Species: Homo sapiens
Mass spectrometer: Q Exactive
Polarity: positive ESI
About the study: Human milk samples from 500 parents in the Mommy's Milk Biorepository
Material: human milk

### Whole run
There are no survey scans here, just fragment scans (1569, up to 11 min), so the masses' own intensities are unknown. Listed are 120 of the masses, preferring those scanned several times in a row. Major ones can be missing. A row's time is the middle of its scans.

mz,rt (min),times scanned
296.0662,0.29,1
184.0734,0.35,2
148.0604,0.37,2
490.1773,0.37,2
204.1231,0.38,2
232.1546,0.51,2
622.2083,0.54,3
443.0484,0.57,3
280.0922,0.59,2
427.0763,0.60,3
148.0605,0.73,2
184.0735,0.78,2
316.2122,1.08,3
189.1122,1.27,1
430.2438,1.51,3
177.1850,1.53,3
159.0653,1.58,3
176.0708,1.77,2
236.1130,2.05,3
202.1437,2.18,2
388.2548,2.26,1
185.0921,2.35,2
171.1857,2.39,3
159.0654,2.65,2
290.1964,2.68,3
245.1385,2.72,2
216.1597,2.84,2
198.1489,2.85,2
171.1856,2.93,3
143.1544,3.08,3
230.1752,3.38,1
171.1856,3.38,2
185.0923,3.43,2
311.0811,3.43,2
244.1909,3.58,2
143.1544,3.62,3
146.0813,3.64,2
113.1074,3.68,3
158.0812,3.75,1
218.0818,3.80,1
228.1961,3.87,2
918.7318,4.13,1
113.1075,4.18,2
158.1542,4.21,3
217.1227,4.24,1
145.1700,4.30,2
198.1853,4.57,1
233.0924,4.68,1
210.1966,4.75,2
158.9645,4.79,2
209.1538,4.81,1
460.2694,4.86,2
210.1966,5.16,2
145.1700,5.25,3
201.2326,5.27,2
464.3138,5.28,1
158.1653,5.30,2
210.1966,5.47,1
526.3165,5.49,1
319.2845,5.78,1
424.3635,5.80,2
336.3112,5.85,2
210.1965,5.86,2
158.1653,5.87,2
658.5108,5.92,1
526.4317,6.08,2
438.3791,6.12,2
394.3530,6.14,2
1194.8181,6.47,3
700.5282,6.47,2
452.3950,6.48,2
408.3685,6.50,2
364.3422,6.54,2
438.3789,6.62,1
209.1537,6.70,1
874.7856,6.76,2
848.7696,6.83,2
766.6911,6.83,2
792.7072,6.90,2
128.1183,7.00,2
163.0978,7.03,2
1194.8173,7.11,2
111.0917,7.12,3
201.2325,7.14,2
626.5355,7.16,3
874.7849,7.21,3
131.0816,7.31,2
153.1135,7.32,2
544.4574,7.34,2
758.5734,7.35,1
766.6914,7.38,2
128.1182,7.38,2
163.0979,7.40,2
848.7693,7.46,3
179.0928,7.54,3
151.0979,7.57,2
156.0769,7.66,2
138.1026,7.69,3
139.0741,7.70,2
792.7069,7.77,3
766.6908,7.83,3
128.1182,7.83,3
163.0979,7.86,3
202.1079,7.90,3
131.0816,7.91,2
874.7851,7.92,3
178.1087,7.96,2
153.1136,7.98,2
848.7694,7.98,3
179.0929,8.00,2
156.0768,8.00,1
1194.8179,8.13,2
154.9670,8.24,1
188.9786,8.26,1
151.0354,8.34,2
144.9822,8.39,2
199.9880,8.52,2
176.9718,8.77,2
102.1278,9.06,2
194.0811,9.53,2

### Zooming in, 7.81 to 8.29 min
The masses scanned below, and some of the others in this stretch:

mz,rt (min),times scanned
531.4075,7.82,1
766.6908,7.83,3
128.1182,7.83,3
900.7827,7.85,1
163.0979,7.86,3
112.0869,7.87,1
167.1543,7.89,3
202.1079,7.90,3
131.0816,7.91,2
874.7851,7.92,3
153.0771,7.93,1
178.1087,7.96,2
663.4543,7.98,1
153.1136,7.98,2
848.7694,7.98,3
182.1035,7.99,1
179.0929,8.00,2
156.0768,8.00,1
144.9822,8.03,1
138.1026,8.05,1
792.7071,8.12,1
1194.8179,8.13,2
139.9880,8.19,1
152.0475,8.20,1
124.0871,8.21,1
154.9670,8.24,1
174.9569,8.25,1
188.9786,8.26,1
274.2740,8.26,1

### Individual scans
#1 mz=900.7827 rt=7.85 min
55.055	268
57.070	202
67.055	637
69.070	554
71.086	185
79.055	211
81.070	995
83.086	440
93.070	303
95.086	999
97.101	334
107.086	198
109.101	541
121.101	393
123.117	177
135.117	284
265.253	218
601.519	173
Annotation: Low-mass fragments fit 135.117 C10H15+, 123.117 C9H15+, 121.101 C9H13+, 109.101 C8H13+, 107.086 C8H11+, 97.101 C7H13+, 95.086 C7H11+, 93.070 C7H9+, 83.086 C6H11+, 81.070 C6H9+, 79.055 C6H7+, 71.086 C5H11+, 69.070 C5H9+, 67.055 C5H7+, 57.070 C4H9+. Formula: undetermined. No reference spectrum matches.

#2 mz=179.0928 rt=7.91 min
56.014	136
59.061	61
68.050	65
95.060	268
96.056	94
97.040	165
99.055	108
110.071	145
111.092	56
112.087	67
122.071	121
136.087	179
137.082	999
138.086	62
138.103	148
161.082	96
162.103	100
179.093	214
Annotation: Ion C8H11N4O+, likely [M+H]+ of C8H10N4O; structure open.
Possible structures for C8H10N4O [M+H]+ (probability):
  N-[(Z)-1-pyrazin-2-ylethylideneamino]acetamide, CC(=O)NN=C(C)c1cnccn1, p=0.10
  not listed, p=0.90
Peaks:
  56.014 = C2H2NO+
  59.061 = C2H7N2+
  68.050 = C4H6N+
  95.060 = C5H7N2+ loss of C3H4N2O
  96.056 = C4H6N3+ loss of C4H5NO
  97.040 = C4H5N2O+ loss of C4H6N2
  99.055 = C4H7N2O+ loss of C4H4N2
  110.071 = C5H8N3+ loss of C3H3NO
  111.092 = C6H11N2+ loss of C2N2O
  112.087 = C5H10N3+ loss of C3HNO
  122.071 = C6H8N3+ loss of C2H3NO
  136.087 = C7H10N3+ loss of HNCO
  137.082 = C6H9N4+ loss of C2H2O
  161.082 = C8H9N4+ loss of H2O
  179.093 = C8H11N4O+ (precursor)

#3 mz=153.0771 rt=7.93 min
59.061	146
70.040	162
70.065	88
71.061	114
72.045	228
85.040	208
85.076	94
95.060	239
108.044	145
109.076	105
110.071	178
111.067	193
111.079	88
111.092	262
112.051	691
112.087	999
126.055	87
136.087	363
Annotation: Best ion formula, uncertain: C6H9N4O+.
Peaks:
  59.061 = C2H7N2+ loss of C4H2N2O
  70.065 = C4H8N+ loss of C2HN3O
  71.061 = C3H7N2+ loss of C3H2N2O
  72.045 = C3H6NO+ loss of C3H3N3
  85.040 = C3H5N2O+ loss of C3H4N2
  85.076 = C4H9N2+ loss of C2N2O
  95.060 = C5H7N2+ loss of CH2N2O
  110.071 = C5H8N3+ loss of HNCO
  111.067 = C4H7N4+ loss of C2H2O
  112.051 = C4H6N3O+ loss of C2H3N

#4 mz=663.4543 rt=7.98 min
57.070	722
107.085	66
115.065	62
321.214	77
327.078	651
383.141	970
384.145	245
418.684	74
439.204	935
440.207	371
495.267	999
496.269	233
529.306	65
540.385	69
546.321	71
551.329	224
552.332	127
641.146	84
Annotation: [M+H]+ of C42H63O4P, probably Tris(2,4-di-tert-butylphenyl)phosphate, CC(C)(C)c1ccc(OP(=O)(Oc2ccc(C(C)(C)C)cc2C(C)(C)C)Oc2ccc(C(C)(C)C)cc2C(C)(C)C)c(C(C)(C)C)c1. Class: Organic phosphoric acids and derivatives.
Possible structures for C42H63O4P [M+H]+ (probability):
  Tris(2,4-di-tert-butylphenyl)phosphate, CC(C)(C)c1ccc(OP(=O)(Oc2ccc(C(C)(C)C)cc2C(C)(C)C)Oc2ccc(C(C)(C)C)cc2C(C)(C)C)c(C(C)(C)C)c1, p=0.72
  not listed, p=0.28
Peaks:
  57.070 = C4H9+
  107.085 = C8H11+
  327.078 = C18H16O4P+
  383.141 = C22H24O4P+
  439.204 = C26H32O4P+
  495.267 = C30H40O4P+
  551.329 = C34H48O4P+

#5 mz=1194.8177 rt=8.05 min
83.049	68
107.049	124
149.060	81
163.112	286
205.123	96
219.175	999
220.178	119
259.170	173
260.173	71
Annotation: Tentatively Antioxidant 1010, CC(C)(C)c1cc(CCC(=O)OCC(COC(=O)CCc2cc(C(C)(C)C)c(O)c(C(C)(C)C)c2)(COC(=O)CCc2cc(C(C)(C)C)c(O)c(C(C)(C)C)c2)COC(=O)CCc2cc(C(C)(C)C)c(O)c(C(C)(C)C)c2)cc(C(C)(C)C)c1O or a related isomer (C73H108O12, [M+NH4]+).
Possible structures for C73H108O12 [M+NH4]+ (probability):
  Antioxidant 1010, CC(C)(C)c1cc(CCC(=O)OCC(COC(=O)CCc2cc(C(C)(C)C)c(O)c(C(C)(C)C)c2)(COC(=O)CCc2cc(C(C)(C)C)c(O)c(C(C)(C)C)c2)COC(=O)CCc2cc(C(C)(C)C)c(O)c(C(C)(C)C)c2)cc(C(C)(C)C)c1O, p=0.46
  not listed, p=0.54
Peaks:
  83.049 = C5H7O+
  107.049 = C7H7O+
  149.060 = C9H9O2+
  163.112 = C11H15O+
  205.123 = C13H17O2+
  219.175 = C15H23O+
  259.170 = C17H23O2+

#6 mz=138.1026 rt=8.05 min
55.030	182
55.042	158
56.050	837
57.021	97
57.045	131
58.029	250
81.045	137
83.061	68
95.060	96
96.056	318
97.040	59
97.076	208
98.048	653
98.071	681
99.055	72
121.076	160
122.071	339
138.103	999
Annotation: Ion C7H12N3+, likely [M+H]+ of C7H11N3; structure open.
Peaks:
  55.030 = C2H3N2+ loss of C5H9N
  56.050 = C3H6N+ loss of C4H6N2
  57.045 = C2H5N2+ loss of C5H7N
  81.045 = C4H5N2+ loss of C3H7N
  83.061 = C4H7N2+ loss of C3H5N
  95.060 = C5H7N2+ loss of C2H5N
  96.056 = C4H6N3+ loss of C3H6
  97.076 = C5H9N2+ loss of C2H3N
  98.071 = C4H8N3+ loss of C3H4
  121.076 = C7H9N2+ loss of NH3
  122.071 = C6H8N3+ loss of CH4
  138.103 = C7H12N3+ (precursor)

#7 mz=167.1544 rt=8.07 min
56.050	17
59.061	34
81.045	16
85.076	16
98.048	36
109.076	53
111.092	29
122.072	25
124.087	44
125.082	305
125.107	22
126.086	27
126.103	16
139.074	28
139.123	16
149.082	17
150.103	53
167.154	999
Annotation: Best ion formula, uncertain: C10H19N2+. Another ion of the same compound would help confirm this.

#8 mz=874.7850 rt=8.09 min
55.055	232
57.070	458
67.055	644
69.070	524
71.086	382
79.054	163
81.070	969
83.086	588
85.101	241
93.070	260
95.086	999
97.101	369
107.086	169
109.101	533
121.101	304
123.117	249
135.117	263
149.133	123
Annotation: Best ion formula, uncertain: C55H104NO6+.
Peaks:
  55.055 = C4H7+
  57.070 = C4H9+
  67.055 = C5H7+
  69.070 = C5H9+
  71.086 = C5H11+
  79.054 = C6H7+
  81.070 = C6H9+
  83.086 = C6H11+
  85.101 = C6H13+
  93.070 = C7H9+
  95.086 = C7H11+
  97.101 = C7H13+
  107.086 = C8H11+
  109.101 = C8H13+
  121.101 = C9H13+
  123.117 = C9H15+
  135.117 = C10H15+
  149.133 = C11H17+

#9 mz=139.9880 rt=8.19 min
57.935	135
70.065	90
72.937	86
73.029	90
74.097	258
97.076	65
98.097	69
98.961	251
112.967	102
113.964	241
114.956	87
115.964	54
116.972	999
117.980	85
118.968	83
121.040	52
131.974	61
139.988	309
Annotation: Likely inorganic or metal-containing ion.

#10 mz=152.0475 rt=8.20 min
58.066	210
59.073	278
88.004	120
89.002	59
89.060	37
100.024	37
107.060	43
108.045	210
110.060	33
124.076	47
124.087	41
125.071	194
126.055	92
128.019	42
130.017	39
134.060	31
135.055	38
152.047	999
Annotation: Best ion formula, uncertain: C6H11KNO+. Another ion of the same compound would help confirm this.

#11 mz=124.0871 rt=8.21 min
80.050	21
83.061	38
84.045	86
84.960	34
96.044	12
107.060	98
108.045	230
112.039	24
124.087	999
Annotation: Ion C6H10N3+, likely [M+H]+ of C6H9N3; structure open.

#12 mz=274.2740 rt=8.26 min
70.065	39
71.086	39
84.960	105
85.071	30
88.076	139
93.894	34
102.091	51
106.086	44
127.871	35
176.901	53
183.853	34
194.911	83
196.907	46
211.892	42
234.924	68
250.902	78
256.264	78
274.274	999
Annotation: Best ion formula, uncertain: C16H36NO2+.

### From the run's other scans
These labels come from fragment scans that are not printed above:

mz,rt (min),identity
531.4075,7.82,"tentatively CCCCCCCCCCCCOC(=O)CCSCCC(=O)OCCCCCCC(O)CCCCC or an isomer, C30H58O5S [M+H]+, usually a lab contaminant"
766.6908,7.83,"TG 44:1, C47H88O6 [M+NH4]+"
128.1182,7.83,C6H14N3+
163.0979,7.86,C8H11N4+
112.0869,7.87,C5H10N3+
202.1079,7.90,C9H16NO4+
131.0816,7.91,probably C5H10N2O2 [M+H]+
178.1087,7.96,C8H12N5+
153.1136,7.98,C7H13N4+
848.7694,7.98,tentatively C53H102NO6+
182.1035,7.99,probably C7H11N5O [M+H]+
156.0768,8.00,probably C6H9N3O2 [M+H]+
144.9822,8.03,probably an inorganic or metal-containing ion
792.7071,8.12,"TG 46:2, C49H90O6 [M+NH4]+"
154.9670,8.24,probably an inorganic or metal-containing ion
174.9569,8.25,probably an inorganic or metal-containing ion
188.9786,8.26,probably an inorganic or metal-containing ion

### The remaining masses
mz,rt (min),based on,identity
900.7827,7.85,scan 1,unknown
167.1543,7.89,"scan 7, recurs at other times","tentatively C10H19N2+ (perhaps background, or a peak's tail)"
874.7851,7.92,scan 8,tentatively C55H104NO6+
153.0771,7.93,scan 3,tentatively C6H9N4O+
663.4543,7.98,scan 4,"likely Tris(2,4-di-tert-butylphenyl)phosphate, C42H63O4P [M+H]+, usually a lab contaminant"
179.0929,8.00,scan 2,probably C8H10N4O [M+H]+
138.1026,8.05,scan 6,probably C7H11N3 [M+H]+
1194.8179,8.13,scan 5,"tentatively Antioxidant 1010 or an isomer, C73H108O12 [M+NH4]+, usually a lab contaminant"
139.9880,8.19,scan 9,probably an inorganic or metal-containing ion
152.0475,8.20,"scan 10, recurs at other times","tentatively C6H11KNO+ (perhaps background, or a peak's tail)"
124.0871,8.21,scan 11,probably C6H9N3 [M+H]+
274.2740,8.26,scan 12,tentatively C16H36NO2+